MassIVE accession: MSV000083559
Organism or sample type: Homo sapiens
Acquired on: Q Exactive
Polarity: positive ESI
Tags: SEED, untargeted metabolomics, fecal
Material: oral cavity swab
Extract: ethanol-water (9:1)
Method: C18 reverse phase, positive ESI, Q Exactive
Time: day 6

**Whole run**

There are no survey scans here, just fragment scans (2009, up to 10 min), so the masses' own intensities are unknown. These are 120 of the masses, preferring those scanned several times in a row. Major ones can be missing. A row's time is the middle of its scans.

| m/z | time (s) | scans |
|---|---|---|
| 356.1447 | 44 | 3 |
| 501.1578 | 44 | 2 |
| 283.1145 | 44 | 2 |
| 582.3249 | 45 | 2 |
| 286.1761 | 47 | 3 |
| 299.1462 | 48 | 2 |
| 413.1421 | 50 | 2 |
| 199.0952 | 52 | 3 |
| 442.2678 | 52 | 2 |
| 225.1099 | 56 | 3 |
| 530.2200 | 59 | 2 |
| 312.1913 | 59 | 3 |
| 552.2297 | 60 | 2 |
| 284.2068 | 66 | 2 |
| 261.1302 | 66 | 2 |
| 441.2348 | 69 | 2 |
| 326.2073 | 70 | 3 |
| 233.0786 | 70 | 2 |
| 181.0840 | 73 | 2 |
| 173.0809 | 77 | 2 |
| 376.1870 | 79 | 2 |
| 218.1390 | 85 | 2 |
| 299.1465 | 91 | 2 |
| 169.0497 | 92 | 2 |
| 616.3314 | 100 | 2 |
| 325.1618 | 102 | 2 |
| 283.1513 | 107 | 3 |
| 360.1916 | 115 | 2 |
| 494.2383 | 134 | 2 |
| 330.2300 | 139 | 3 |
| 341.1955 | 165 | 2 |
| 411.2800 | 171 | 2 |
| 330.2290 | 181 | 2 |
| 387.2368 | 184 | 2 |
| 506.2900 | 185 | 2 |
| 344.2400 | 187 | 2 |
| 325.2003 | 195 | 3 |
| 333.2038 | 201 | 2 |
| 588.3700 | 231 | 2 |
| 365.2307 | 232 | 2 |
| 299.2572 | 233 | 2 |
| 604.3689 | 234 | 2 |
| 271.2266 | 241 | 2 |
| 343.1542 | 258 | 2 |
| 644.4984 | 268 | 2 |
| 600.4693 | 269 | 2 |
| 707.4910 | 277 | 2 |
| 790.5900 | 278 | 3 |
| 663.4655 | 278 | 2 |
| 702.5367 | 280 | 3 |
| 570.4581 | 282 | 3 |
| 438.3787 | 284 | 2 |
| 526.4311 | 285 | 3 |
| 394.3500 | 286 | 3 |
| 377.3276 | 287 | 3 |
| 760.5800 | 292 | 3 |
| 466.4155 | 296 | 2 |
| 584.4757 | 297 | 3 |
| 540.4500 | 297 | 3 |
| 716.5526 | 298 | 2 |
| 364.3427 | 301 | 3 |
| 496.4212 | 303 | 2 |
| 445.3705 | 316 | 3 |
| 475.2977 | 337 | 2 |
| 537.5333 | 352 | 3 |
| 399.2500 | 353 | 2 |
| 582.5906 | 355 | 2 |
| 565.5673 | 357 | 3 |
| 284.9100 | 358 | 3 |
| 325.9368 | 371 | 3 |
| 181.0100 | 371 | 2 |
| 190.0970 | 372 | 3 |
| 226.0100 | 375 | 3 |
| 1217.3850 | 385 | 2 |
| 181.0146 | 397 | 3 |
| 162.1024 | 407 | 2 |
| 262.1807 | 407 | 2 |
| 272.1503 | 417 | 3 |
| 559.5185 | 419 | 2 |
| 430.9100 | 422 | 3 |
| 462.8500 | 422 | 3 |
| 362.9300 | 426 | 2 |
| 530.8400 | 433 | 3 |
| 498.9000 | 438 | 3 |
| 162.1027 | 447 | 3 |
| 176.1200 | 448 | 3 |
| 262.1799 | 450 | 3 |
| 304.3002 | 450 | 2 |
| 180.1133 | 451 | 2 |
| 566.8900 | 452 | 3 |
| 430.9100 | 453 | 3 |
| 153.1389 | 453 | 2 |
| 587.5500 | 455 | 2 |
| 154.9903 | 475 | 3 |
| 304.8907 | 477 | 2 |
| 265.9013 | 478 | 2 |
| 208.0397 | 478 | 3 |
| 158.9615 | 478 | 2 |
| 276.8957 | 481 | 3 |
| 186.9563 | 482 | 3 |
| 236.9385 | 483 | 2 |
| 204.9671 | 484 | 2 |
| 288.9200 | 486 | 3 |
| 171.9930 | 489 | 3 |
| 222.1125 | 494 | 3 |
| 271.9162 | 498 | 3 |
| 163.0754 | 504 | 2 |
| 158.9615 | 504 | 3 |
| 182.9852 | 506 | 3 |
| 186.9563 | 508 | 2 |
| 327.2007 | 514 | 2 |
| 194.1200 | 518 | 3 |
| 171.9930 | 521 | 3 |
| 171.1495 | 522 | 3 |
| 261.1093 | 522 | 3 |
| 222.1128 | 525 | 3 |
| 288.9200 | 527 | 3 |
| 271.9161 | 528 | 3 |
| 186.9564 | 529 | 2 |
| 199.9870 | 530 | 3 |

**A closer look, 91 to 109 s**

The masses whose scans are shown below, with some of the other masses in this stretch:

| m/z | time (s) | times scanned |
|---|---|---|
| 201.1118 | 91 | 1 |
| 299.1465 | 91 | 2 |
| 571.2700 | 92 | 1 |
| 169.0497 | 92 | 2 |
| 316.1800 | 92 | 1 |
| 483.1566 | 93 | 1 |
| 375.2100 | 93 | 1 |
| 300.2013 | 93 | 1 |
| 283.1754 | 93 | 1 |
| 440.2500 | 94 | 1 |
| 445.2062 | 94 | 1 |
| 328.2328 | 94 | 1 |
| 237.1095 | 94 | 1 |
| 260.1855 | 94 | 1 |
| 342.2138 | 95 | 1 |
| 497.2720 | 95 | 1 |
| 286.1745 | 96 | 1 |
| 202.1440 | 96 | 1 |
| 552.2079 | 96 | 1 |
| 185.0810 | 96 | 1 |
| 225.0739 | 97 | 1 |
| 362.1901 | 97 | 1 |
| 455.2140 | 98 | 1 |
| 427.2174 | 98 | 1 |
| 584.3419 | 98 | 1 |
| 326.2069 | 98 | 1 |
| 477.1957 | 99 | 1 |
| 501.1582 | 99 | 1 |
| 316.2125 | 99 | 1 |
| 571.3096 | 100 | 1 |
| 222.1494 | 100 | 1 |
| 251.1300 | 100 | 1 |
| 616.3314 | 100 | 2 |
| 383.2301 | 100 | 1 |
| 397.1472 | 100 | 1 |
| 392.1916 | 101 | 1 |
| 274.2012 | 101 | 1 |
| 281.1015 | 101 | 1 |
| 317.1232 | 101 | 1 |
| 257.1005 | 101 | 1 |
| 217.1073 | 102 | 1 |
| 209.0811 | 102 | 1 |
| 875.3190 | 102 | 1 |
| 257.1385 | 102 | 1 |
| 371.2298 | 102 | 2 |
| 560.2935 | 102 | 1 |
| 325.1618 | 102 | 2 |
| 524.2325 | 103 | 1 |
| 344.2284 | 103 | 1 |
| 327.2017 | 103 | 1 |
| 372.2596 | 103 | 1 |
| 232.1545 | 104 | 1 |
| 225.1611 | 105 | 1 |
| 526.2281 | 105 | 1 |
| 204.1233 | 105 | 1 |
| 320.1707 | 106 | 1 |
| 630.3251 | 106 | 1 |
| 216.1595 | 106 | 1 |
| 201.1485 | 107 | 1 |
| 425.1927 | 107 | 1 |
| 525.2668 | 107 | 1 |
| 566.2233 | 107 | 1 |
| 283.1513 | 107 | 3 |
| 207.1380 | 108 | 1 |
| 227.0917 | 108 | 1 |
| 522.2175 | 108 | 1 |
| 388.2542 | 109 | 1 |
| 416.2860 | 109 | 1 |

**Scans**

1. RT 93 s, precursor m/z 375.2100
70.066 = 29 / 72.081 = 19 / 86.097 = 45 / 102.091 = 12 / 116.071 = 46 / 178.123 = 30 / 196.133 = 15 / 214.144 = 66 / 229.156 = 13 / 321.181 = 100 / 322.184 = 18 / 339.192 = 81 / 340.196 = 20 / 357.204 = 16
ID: C17H31N2O7+; most likely C17H30N2O7 as [M+H]+. No structure assigned. Estimated probability 0.95. Class: Carboxylic acids and derivatives.
Assigned peaks:
  357.204 C17H29N2O6+ (H2O lost)
  339.192 C17H27N2O5+ (2 H2O lost)
  321.181 C17H25N2O4+ (3 H2O lost)
  229.156 C11H21N2O3+
  214.144 C11H20NO3+
  196.133 C11H18NO2+
  178.123 C11H16NO+
  116.071 C5H10NO2+
  102.091 C5H12NO+
  86.097 C5H12N+
  72.081 C4H10N+
  70.066 C4H8N+

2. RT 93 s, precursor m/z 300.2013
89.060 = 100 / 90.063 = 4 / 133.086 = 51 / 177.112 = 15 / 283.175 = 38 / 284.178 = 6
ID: [M+NH4]+ of C12H26O7: Hexaethylene glycol, OCCOCCOCCOCCOCCOCCO. Estimated probability 0.94.
Ranked candidates for C12H26O7 [M+NH4]+:
  Hexaethylene glycol, OCCOCCOCCOCCOCCOCCO: 0.94
  other: 0.06
Assigned peaks:
  283.175 C12H27O7+ (NH3 lost)
  133.086 C6H13O3+ (piece *CCOCCOCCO)
  89.060 C4H9O2+ (piece *CCOCCO)

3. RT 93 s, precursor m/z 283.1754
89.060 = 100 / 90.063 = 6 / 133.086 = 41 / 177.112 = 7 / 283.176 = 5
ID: Appears at about the same time as scan 2, and together they fit one molecule, C12H26O7, as [M+NH4]+ there and [M+H]+ here. Putatively Hexaethylene glycol (C12H26O7, [M+H]+): OCCOCCOCCOCCOCCOCCO. Class: Organooxygen compounds.
Assigned peaks:
  283.176 C12H27O7+ precursor
  177.112 C8H17O4+ (piece *CCOCCOCCOCCO)
  133.086 C6H13O3+ (piece *CCOCCOCCO)
  89.060 C4H9O2+ (piece *CCOCCO)

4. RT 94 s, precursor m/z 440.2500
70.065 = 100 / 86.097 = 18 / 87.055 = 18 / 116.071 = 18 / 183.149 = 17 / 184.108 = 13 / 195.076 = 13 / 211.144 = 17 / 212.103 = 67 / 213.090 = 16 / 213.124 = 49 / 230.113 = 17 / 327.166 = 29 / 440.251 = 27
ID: C20H34N5O6+; most likely C20H33N5O6 as [M+H]+. No structure assigned. Estimated probability 0.98.
Ranked candidates for C20H33N5O6 [M+H]+:
  CCC(C)C(N)C(=O)N1CCCC1C(=O)NC(CC(N)=O)C(=O)N1CCCC1C(=O)O (in silico): 0.13
  other: 0.87
Assigned peaks:
  440.251 C20H34N5O6+ precursor
  327.166 C14H23N4O5+
  230.113 C9H16N3O4+
  213.124 C10H17N2O3+
  212.103 C9H14N3O3+
  211.144 C11H19N2O2+
  195.076 C9H11N2O3+
  184.108 C8H14N3O2+
  183.149 C10H19N2O+
  116.071 C5H10NO2+
  87.055 C3H7N2O+
  86.097 C5H12N+
  70.065 C4H8N+

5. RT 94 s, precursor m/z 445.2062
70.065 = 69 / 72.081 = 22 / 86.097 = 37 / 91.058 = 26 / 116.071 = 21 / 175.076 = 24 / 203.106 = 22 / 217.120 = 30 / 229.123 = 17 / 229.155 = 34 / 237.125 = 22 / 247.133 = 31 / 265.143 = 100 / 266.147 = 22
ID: Composition C20H30N4NaO6+; not identified further. Another ion of the same compound would help confirm this. Estimated probability 0.97.
Assigned peaks:
  247.133 C15H19O3+
  229.155 C11H21N2O3+
  229.123 C15H17O2+
  203.106 C13H15O2+
  175.076 C11H11O2+
  116.071 C5H10NO2+
  86.097 C5H12N+
  72.081 C4H10N+
  70.065 C4H8N+

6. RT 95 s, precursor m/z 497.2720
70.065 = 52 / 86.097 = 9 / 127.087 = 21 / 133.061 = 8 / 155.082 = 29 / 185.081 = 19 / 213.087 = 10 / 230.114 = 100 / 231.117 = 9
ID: Tentatively CCC(C)C(NC(=O)C1CCCN1C(=O)CN)C(=O)N1CCCC1C(=O)NC(CC(N)=O)C(=O)O or a related isomer (C22H36N6O7, [M+H]+). Estimated probability 0.52. Class: Polypeptides.
Ranked candidates for C22H36N6O7 [M+H]+:
  CCC(C)C(NC(=O)C1CCCN1C(=O)CN)C(=O)N1CCCC1C(=O)NC(CC(N)=O)C(=O)O: 0.20
  CC(C)CC(NC(=O)C1CCCN1C(=O)CN)C(=O)N1CCCC1C(=O)NC(CC(N)=O)C(=O)O (in silico): 0.06
  other: 0.74
Assigned peaks:
  230.114 C9H16N3O4+
  185.081 C9H13O4+
  155.082 C7H11N2O2+
  133.061 C4H9N2O3+
  127.087 C6H11N2O+
  86.097 C5H12N+
  70.065 C4H8N+

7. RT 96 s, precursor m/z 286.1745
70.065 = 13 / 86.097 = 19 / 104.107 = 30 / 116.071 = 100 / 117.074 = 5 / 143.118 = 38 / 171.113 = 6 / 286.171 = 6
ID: Tentatively Ala-Val-Pro, CC(N)C(=O)NC(C(=O)N1CCCC1C(=O)O)C(C)C or a related isomer (C13H23N3O4, [M+H]+). Estimated probability 0.52. Class: Carboxylic acids and derivatives.
Ranked candidates for C13H23N3O4 [M+H]+:
  Ala-Val-Pro, CC(N)C(=O)NC(C(=O)N1CCCC1C(=O)O)C(C)C: 0.31
  Val-Ala-Pro, CC(NC(=O)C(N)C(C)C)C(=O)N1CCCC1C(=O)O: 0.04
  CC(C)CC(N)C(=O)NCC(=O)N1CCCC1C(=O)O: 0.04
  other: 0.61
Assigned peaks:
  171.113 C8H15N2O2+
  143.118 C7H15N2O+
  116.071 C5H10NO2+
  104.107 C5H14NO+
  86.097 C5H12N+
  70.065 C4H8N+

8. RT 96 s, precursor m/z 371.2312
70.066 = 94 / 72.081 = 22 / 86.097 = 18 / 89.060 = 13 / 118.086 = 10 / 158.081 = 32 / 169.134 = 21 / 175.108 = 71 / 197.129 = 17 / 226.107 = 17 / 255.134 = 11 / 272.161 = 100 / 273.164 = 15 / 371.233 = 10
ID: C17H31N4O5+; most likely C17H30N4O5 as [M+H]+. No structure assigned. Estimated probability 0.94.
Ranked candidates for C17H30N4O5 [M+H]+:
  CCOC(=O)C(CCC(N)=O)NC(=O)C1CCCN1C(=O)C(N)C(C)C (in silico): 0.14
  other: 0.86
Assigned peaks:
  371.233 C17H31N4O5+ precursor
  272.161 C12H22N3O4+ (C5H9NO lost)
  255.134 C12H19N2O4+
  226.107 C11H16NO4+
  197.129 C10H17N2O2+
  175.108 C7H15N2O3+
  169.134 C9H17N2O+
  158.081 C7H12NO3+
  118.086 C5H12NO2+
  86.097 C5H12N+
  72.081 C4H10N+
  70.066 C4H8N+

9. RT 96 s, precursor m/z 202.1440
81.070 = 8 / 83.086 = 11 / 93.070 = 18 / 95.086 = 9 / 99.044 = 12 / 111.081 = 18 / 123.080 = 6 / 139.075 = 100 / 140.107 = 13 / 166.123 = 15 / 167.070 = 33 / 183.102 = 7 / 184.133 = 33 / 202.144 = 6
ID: Composition C10H20NO3+; not identified further. Estimated probability 0.99.
Assigned peaks:
  202.144 C10H20NO3+ precursor
  184.133 C10H18NO2+ (H2O lost)
  166.123 C10H16NO+ (2 H2O lost)
  139.075 C8H11O2+
  123.080 C8H11O+
  111.081 C7H11O+ (C3H9NO2 lost)
  99.044 C5H7O2+
  95.086 C7H11+
  93.070 C7H9+
  83.086 C6H11+
  81.070 C6H9+

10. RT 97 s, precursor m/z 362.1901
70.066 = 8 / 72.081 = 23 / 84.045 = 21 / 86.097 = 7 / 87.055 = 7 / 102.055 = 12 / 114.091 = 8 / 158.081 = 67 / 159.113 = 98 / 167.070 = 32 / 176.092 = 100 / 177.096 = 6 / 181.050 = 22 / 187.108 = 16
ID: C15H28N3O7+; most likely C15H27N3O7 as [M+H]+. No structure assigned. Estimated probability 0.95.
Assigned peaks:
  187.108 C8H15N2O3+
  181.050 C9H9O4+
  176.092 C7H14NO4+
  167.070 C9H11O3+
  159.113 C7H15N2O2+
  158.081 C7H12NO3+
  114.091 C6H12NO+
  102.055 C4H8NO2+
  87.055 C3H7N2O+
  86.097 C5H12N+
  84.045 C4H6NO+
  72.081 C4H10N+
  70.066 C4H8N+

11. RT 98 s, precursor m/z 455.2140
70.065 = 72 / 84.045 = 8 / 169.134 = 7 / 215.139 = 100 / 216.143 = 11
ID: Composition C20H31N4O8+; not identified further. Estimated probability 0.96.
Assigned peaks:
  215.139 C10H19N2O3+
  169.134 C9H17N2O+
  84.045 C4H6NO+
  70.065 C4H8N+

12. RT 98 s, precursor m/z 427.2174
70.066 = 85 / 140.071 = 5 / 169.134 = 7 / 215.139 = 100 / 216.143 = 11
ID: C19H31N4O7+; most likely C19H30N4O7 as [M+H]+. No structure assigned. Estimated probability 0.95.
Assigned peaks:
  215.139 C10H19N2O3+
  169.134 C9H17N2O+
  140.071 C7H10NO2+
  70.066 C4H8N+

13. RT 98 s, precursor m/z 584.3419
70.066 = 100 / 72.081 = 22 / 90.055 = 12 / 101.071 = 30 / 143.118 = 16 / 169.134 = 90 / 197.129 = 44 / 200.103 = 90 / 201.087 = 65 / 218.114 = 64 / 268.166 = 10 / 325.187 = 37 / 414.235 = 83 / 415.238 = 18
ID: C26H46N7O8+; most likely C26H45N7O8 as [M+H]+. No structure assigned. Estimated probability 0.99.
Assigned peaks:
  414.235 C18H32N5O6+
  268.166 C13H22N3O3+
  200.103 C8H14N3O3+
  197.129 C10H17N2O2+
  169.134 C9H17N2O+
  143.118 C7H15N2O+
  101.071 C4H9N2O+
  90.055 C3H8NO2+
  72.081 C4H10N+
  70.066 C4H8N+

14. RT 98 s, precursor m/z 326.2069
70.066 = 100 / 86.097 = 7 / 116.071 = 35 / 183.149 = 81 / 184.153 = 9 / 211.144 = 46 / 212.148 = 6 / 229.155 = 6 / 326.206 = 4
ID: C16H28N3O4+; most likely C16H27N3O4 as [M+H]+. No structure assigned. Estimated probability 1.00. Class: Carboxylic acids and derivatives.
Ranked candidates for C16H27N3O4 [M+H]+:
  Pro-Leu-Pro, CC(C)CC(NC(=O)C1CCCN1)C(=O)N1CCCC1C(=O)O: 0.21
  Pro-Ile-Pro, CCC(C)C(NC(=O)C1CCCN1)C(=O)N1CCCC1C(=O)O: 0.18
  other: 0.61
Assigned peaks:
  326.206 C16H28N3O4+ precursor
  229.155 C11H21N2O3+ (C5H7NO lost)
  211.144 C11H19N2O2+
  183.149 C10H19N2O+
  116.071 C5H10NO2+
  86.097 C5H12N+
  70.066 C4H8N+

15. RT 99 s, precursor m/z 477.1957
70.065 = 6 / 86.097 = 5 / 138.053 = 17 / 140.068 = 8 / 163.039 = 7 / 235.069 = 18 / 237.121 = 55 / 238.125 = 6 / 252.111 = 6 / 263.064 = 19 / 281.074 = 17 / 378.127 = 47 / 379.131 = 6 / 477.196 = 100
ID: C20H30N4NaO8+; most likely C20H30N4O8 as [M+Na]+. No structure assigned. Estimated probability 0.91.
Ranked candidates for C20H30N4O8 [M+Na]+:
  CC(C)C(NC(=O)C1CCCN1C(=O)C(CCC(=O)O)NC(=O)C1CCC(=O)N1)C(=O)O (in silico): 0.21
  other: 0.79
Assigned peaks:
  477.196 C20H30N4NaO8+ precursor
  252.111 C13H15N3NaO+
  237.121 C10H18N2NaO3+
  235.069 C9H12N2NaO4+
  163.039 C9H7O3+
  140.068 C5H11NNaO2+
  138.053 C5H9NNaO2+
  86.097 C5H12N+
  70.065 C4H8N+

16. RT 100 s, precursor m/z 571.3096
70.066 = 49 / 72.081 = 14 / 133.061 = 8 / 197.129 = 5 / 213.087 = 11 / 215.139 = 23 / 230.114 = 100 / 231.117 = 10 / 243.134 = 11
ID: Fragments with one fitting formula: 72.081 C4H10N+, 70.066 C4H8N+. Often a marker: 70.066 (proline immonium); isomers are possible. No formula scored well. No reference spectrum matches.

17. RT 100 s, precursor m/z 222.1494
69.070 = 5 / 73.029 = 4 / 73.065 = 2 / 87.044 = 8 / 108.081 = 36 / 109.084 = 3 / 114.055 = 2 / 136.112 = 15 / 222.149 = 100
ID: Composition C13H20NO2+; not identified further. Estimated probability 0.99.
Assigned peaks:
  222.149 C13H20NO2+ precursor
  136.112 C9H14N+ (C4H6O2 lost)
  114.055 C5H8NO2+
  108.081 C7H10N+
  87.044 C4H7O2+
  73.065 C4H9O+
  73.029 C3H5O2+
  69.070 C5H9+

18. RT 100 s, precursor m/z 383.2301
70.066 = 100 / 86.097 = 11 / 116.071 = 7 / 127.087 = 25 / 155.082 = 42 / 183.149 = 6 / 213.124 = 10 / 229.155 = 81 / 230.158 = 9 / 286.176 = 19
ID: C18H31N4O5+; most likely C18H30N4O5 as [M+H]+. No structure assigned. Estimated probability 0.99.
Ranked candidates for C18H30N4O5 [M+H]+:
  CCC(C)C(NC(=O)C1CCCN1C(=O)CNC(=O)C1CCCN1)C(=O)O (in silico): 0.13
  CC(C)CC(NC(=O)C1CCCN1C(=O)CNC(=O)C1CCCN1)C(=O)O (in silico): 0.05
  other: 0.82
Assigned peaks:
  286.176 C13H24N3O4+ (C5H7NO lost)
  229.155 C11H21N2O3+
  213.124 C10H17N2O3+
  183.149 C10H19N2O+
  155.082 C7H11N2O2+
  127.087 C6H11N2O+
  116.071 C5H10NO2+
  86.097 C5H12N+
  70.066 C4H8N+

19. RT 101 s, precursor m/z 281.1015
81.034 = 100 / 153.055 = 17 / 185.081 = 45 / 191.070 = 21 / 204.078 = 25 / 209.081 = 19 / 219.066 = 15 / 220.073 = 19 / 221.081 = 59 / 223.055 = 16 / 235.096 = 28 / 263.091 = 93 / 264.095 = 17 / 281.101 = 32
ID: Precursor ion composition C14H17O6+; no structure assigned.
Assigned peaks:
  281.101 C14H17O6+ precursor
  263.091 C14H15O5+ (H2O lost)
  235.096 C13H15O4+ (CH2O2 lost)
  221.081 C12H13O4+ (C2H4O2 lost)
  220.073 C12H12O4+•
  219.066 C12H11O4+ (C2H6O2 lost)
  209.081 C11H13O4+ (C3H4O2 lost)
  204.078 C12H12O3+•
  191.070 C11H11O3+ (C3H6O3 lost)
  185.081 C9H13O4+ (C5H4O2 lost)
  153.055 C8H9O3+
  81.034 C5H5O+

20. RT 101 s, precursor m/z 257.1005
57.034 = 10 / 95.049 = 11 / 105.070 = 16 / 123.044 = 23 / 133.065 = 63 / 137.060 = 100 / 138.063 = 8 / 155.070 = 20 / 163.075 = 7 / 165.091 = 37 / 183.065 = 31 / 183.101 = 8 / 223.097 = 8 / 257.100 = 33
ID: Fragments with one fitting formula: 105.070 C8H9+, 57.034 C3H5O+. Candidate ion formulas, none certain: C12H17O6+ 0.20. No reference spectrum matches.

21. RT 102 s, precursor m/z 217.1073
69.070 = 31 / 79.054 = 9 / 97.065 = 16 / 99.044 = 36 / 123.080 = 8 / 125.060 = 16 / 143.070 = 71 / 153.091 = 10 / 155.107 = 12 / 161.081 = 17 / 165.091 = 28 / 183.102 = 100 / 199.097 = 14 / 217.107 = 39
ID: C10H17O5+; most likely C10H16O5 as [M+H]+. No structure assigned. Estimated probability 0.82.
Assigned peaks:
  217.107 C10H17O5+ precursor
  199.097 C10H15O4+ (H2O lost)
  161.081 C7H13O4+ (C3H4O lost)
  155.107 C9H15O2+ (CH2O3 lost)
  153.091 C9H13O2+ (CH2O2 + H2O lost)
  143.070 C7H11O3+ (C3H6O2 lost)
  125.060 C7H9O2+ (C3H8O3 lost)
  123.080 C8H11O+ (C2H6O4 lost)
  99.044 C5H7O2+
  97.065 C6H9O+
  79.054 C6H7+
  69.070 C5H9+

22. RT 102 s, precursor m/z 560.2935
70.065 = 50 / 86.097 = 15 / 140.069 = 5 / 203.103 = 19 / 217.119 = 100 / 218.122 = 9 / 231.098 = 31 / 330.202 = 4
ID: C24H42N5O10+; most likely C24H41N5O10 as [M+H]+. No structure assigned. Estimated probability 0.98. Class: Polypeptides.
Ranked candidates for C24H41N5O10 [M+H]+:
  CCC(C)C(NC(=O)C(CCC(=O)O)NC(=O)C(N)C(C)O)C(=O)N1CCCC1C(=O)NC(C(=O)O)C(C)O (in silico): 0.20
  other: 0.80
Assigned peaks:
  330.202 C15H28N3O5+
  231.098 C9H15N2O5+
  217.119 C9H17N2O4+
  203.103 C8H15N2O4+
  86.097 C5H12N+
  70.065 C4H8N+

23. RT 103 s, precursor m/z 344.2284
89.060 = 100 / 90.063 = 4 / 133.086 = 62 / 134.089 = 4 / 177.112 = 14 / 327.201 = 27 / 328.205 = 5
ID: [M+NH4]+ of C14H30O8: heptaethylene glycol, OCCOCCOCCOCCOCCOCCOCCO. Estimated probability 0.96. Class: Organooxygen compounds.
Ranked candidates for C14H30O8 [M+NH4]+:
  heptaethylene glycol, OCCOCCOCCOCCOCCOCCOCCO: 0.96
  other: 0.04
Assigned peaks:
  327.201 C14H31O8+ (NH3 lost)
  177.112 C8H17O4+ (piece *CCOCCOCCOCCO)
  133.086 C6H13O3+ (piece *CCOCCOCCO)
  89.060 C4H9O2+ (piece *CCOCCO)

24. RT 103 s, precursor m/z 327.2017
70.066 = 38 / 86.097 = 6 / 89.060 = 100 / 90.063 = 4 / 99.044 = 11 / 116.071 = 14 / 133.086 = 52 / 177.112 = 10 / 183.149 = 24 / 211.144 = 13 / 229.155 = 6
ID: Elutes with scan 23, and the two masses fit one molecule, C14H30O8, as [M+NH4]+ there and [M+H]+ here. From this scan alone: Fragments with one fitting formula: 116.071 C5H10NO2+, 89.060 C4H9O2+, 86.097 C5H12N+, 70.066 C4H8N+. Often a marker: 89.060 (polyethylene glycol unit), 70.066 (proline immonium); isomers are possible. No formula scored well. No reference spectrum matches.

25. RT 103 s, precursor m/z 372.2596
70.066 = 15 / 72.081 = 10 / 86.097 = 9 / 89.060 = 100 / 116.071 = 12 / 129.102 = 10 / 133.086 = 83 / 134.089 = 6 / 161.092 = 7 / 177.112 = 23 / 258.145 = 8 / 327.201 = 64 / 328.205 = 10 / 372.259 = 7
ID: C16H38NO8+; most likely C16H34O8 as [M+NH4]+. No structure assigned. Estimated probability 0.85. Class: Organooxygen compounds.
Assigned peaks:
  372.259 C16H38NO8+ precursor
  327.201 C14H31O8+ (C2H7N lost)
  177.112 C8H17O4+
  133.086 C6H13O3+
  89.060 C4H9O2+

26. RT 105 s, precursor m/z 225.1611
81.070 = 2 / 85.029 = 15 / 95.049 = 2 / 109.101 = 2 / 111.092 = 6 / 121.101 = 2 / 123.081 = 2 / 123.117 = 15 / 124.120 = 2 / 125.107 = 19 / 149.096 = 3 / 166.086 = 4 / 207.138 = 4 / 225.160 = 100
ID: C12H21N2O2+; most likely C12H20N2O2 as [M+H]+. No structure assigned. A better scan would help confirm this. Estimated probability 0.73.
Assigned peaks:
  225.160 C12H21N2O2+ precursor
  166.086 C9H12NO2+ (C3H9N lost)
  149.096 C10H13O+ (C2H8N2O lost)
  125.107 C7H13N2+
  123.117 C9H15+
  123.081 C8H11O+
  121.101 C9H13+
  111.092 C6H11N2+
  109.101 C8H13+
  95.049 C6H7O+
  85.029 C4H5O2+
  81.070 C6H9+

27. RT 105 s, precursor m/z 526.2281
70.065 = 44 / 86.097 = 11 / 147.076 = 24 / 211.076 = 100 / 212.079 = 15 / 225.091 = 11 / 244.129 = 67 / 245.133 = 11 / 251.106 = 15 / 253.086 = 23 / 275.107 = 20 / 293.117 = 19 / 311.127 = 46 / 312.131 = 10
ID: Ion formula probably C25H36NO11+. Estimated probability 0.89.
Assigned peaks:
  275.107 C19H15O2+
  253.086 C16H13O3+
  251.106 C17H15O2+
  225.091 C15H13O2+
  211.076 C14H11O2+

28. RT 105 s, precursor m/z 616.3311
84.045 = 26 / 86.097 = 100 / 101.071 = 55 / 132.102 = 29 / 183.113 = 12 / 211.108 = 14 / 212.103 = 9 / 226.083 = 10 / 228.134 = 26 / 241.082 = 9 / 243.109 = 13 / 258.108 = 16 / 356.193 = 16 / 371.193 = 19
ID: Fragments with one fitting formula: 101.071 C4H9N2O+, 86.097 C5H12N+, 84.045 C4H6NO+. Often a marker: 86.097 (leucine or isoleucine immonium), 84.045 (glutamate or glutamine fragment); isomers are possible. No formula scored well. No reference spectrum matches.

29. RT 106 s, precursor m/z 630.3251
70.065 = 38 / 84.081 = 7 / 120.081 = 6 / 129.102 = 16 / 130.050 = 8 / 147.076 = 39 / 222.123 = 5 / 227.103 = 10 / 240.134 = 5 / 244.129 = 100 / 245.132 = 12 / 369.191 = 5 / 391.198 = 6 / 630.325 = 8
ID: C30H44N7O8+; most likely C30H43N7O8 as [M+H]+. No structure assigned. Estimated probability 0.99.
Ranked candidates for C30H43N7O8 [M+H]+:
  NCCCCC(NC(=O)C1CCC(=O)N1)C(=O)NC(Cc1ccccc1)C(=O)N1CCCC1C(=O)NC(CCC(N)=O)C(=O)O (in silico): 0.23
  other: 0.77
Assigned peaks:
  630.325 C30H44N7O8+ precursor
  391.198 C19H27N4O5+
  240.134 C11H18N3O3+
  222.123 C11H16N3O2+
  147.076 C5H11N2O3+
  130.050 C5H8NO3+
  129.102 C6H13N2O+
  120.081 C8H10N+
  84.081 C5H10N+
  70.065 C4H8N+

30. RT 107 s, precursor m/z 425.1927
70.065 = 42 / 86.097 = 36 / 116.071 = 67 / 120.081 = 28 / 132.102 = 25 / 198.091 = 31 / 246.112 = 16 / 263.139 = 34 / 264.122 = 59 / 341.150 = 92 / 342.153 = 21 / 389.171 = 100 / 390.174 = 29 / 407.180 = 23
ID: C20H29N2O8+; most likely C20H28N2O8 as [M+H]+. No structure assigned. Estimated probability 0.94.
Ranked candidates for C20H28N2O8 [M+H]+:
  O=C(CNC(Cc1ccccc1)C(=O)N1CCCC1C(=O)O)C(O)C(O)C(O)CO (in silico): 0.13
  O=C(O)C1CCCN1C(=O)C(Cc1ccccc1)NCC1(O)OC(CO)C(O)C1O (in silico): 0.04
  other: 0.83
Assigned peaks:
  407.180 C20H27N2O7+ (H2O lost)
  389.171 C20H25N2O6+ (2 H2O lost)
  341.150 C19H21N2O4+
  264.122 C14H18NO4+
  263.139 C14H19N2O3+
  246.112 C14H16NO3+
  198.091 C13H12NO+
  132.102 C6H14NO2+
  120.081 C8H10N+
  116.071 C5H10NO2+
  86.097 C5H12N+
  70.065 C4H8N+

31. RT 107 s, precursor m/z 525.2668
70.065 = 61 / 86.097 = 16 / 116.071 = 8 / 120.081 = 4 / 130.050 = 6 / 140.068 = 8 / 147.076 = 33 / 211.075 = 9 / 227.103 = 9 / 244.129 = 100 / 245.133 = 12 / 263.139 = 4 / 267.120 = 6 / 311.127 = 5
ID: C23H37N6O8+; most likely C23H36N6O8 as [M+H]+. No structure assigned. Estimated probability 0.90. Class: Polypeptides.
Ranked candidates for C23H36N6O8 [M+H]+:
  CC(C)CC(NC(=O)CNC(=O)C1CCC(=O)N1)C(=O)N1CCCC1C(=O)NC(CCC(N)=O)C(=O)O (in silico): 0.09
  CCC(C)C(NC(=O)CNC(=O)C1CCC(=O)N1)C(=O)N1CCCC1C(=O)NC(CCC(N)=O)C(=O)O (in silico): 0.04
  other: 0.87
Assigned peaks:
  263.139 C14H19N2O3+
  244.129 C10H18N3O4+
  211.075 C14H11O2+
  147.076 C5H11N2O3+
  130.050 C5H8NO3+
  120.081 C8H10N+
  116.071 C5H10NO2+
  86.097 C5H12N+
  70.065 C4H8N+

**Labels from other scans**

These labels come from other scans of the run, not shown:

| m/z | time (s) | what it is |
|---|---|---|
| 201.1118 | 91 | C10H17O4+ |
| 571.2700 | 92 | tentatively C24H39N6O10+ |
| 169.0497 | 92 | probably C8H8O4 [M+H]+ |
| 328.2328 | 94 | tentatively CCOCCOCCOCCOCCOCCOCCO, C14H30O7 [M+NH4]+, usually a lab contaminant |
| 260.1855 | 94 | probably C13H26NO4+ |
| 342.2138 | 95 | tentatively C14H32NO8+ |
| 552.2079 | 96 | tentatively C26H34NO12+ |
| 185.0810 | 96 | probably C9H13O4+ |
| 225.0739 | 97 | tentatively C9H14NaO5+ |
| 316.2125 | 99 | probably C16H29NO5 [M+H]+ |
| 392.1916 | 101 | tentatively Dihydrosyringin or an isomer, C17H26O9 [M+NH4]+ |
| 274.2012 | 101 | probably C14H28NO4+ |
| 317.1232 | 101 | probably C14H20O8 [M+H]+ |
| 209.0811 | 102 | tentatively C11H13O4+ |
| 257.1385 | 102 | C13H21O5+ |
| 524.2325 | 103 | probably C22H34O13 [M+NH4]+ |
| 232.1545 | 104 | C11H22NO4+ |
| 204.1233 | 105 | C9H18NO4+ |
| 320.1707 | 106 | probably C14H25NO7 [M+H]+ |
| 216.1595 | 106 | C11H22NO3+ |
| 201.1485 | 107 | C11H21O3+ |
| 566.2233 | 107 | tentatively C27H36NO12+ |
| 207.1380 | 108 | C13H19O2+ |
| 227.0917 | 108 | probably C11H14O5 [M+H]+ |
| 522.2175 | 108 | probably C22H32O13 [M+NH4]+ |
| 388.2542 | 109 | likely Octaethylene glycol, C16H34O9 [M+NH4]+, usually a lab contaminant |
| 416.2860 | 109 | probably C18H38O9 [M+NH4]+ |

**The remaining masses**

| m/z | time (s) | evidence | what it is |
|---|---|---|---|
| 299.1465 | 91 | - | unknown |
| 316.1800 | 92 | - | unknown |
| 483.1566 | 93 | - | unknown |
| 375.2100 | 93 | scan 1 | probably C17H30N2O7 [M+H]+ |
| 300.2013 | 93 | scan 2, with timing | probably [M+NH4]+ of the molecule that gives 283.1754 (putatively Hexaethylene glycol), usually a lab contaminant |
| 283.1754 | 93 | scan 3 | putatively Hexaethylene glycol, C12H26O7 [M+H]+, usually a lab contaminant |
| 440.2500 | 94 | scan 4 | probably C20H33N5O6 [M+H]+ |
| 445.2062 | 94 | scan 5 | probably C20H30N4NaO6+ |
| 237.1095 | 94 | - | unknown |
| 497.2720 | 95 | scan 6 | tentatively CCC(C)C(NC(=O)C1CCCN1C(=O)CN)C(=O)N1CCCC1C(=O)NC(CC(N)=O)C(=O)O or an isomer, C22H36N6O7 [M+H]+ |
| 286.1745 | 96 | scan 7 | tentatively Ala-Val-Pro or an isomer, C13H23N3O4 [M+H]+ |
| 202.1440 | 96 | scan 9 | C10H20NO3+ |
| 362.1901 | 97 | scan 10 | probably C15H27N3O7 [M+H]+ |
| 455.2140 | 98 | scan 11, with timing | probably [M+H]+ of the molecule that gives 477.1957 (C20H30N4O8) |
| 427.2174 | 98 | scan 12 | probably C19H30N4O7 [M+H]+ |
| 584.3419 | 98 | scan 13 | probably C26H45N7O8 [M+H]+ |
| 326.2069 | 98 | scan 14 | probably C16H27N3O4 [M+H]+ |
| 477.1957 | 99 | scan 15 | probably C20H30N4O8 [M+Na]+ |
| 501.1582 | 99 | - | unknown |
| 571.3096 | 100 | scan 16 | unknown |
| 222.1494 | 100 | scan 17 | C13H20NO2+ |
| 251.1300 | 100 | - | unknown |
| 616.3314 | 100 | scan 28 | unknown |
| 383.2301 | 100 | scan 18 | probably C18H30N4O5 [M+H]+ |
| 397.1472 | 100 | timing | probably [M+Na]+ of the molecule that gives 392.1916 (tentatively Dihydrosyringin or an isomer) |
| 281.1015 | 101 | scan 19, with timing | probably [M+H-2H2O]+ of the molecule that gives 317.1232 (C14H20O8) |
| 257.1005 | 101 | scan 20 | unknown |
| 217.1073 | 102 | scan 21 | probably C10H16O5 [M+H]+ |
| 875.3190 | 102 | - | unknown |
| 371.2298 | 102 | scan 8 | probably C17H30N4O5 [M+H]+ |
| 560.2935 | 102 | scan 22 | probably C24H41N5O10 [M+H]+ |
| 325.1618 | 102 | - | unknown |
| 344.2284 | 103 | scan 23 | heptaethylene glycol, C14H30O8 [M+NH4]+, usually a lab contaminant |
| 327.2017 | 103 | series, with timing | probably [M+H]+ of the molecule that gives 344.2284 (heptaethylene glycol), usually a lab contaminant |
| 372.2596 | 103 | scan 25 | probably C16H34O8 [M+NH4]+ |
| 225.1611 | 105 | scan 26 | probably C12H20N2O2 [M+H]+ |
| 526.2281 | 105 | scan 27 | tentatively C25H36NO11+ |
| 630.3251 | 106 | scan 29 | probably C30H43N7O8 [M+H]+ |
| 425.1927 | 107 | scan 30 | probably C20H28N2O8 [M+H]+ |
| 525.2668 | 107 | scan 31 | probably C23H36N6O8 [M+H]+ |
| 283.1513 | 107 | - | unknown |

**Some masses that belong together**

- At 93 s, 2 masses probably come from one molecule, putatively Hexaethylene glycol (C12H26O7), usually a lab contaminant: 283.1754 [M+H]+ and 300.2013 [M+NH4]+.
- At 99 s, 2 masses probably come from one molecule, C20H30N4O8: 477.1957 [M+Na]+ and 455.2140 [M+H]+.
- At 101 s, 2 masses probably come from one molecule, tentatively Dihydrosyringin or an isomer (C17H26O9): 392.1916 [M+NH4]+ and 397.1472 [M+Na]+.
- At 101 s, 2 masses probably come from one molecule, C14H20O8: 317.1232 [M+H]+ and 281.1015 [M+H-2H2O]+.
- At 103 s, 2 masses probably come from one molecule, heptaethylene glycol (C14H30O8), usually a lab contaminant: 344.2284 [M+NH4]+ and 327.2017 [M+H]+.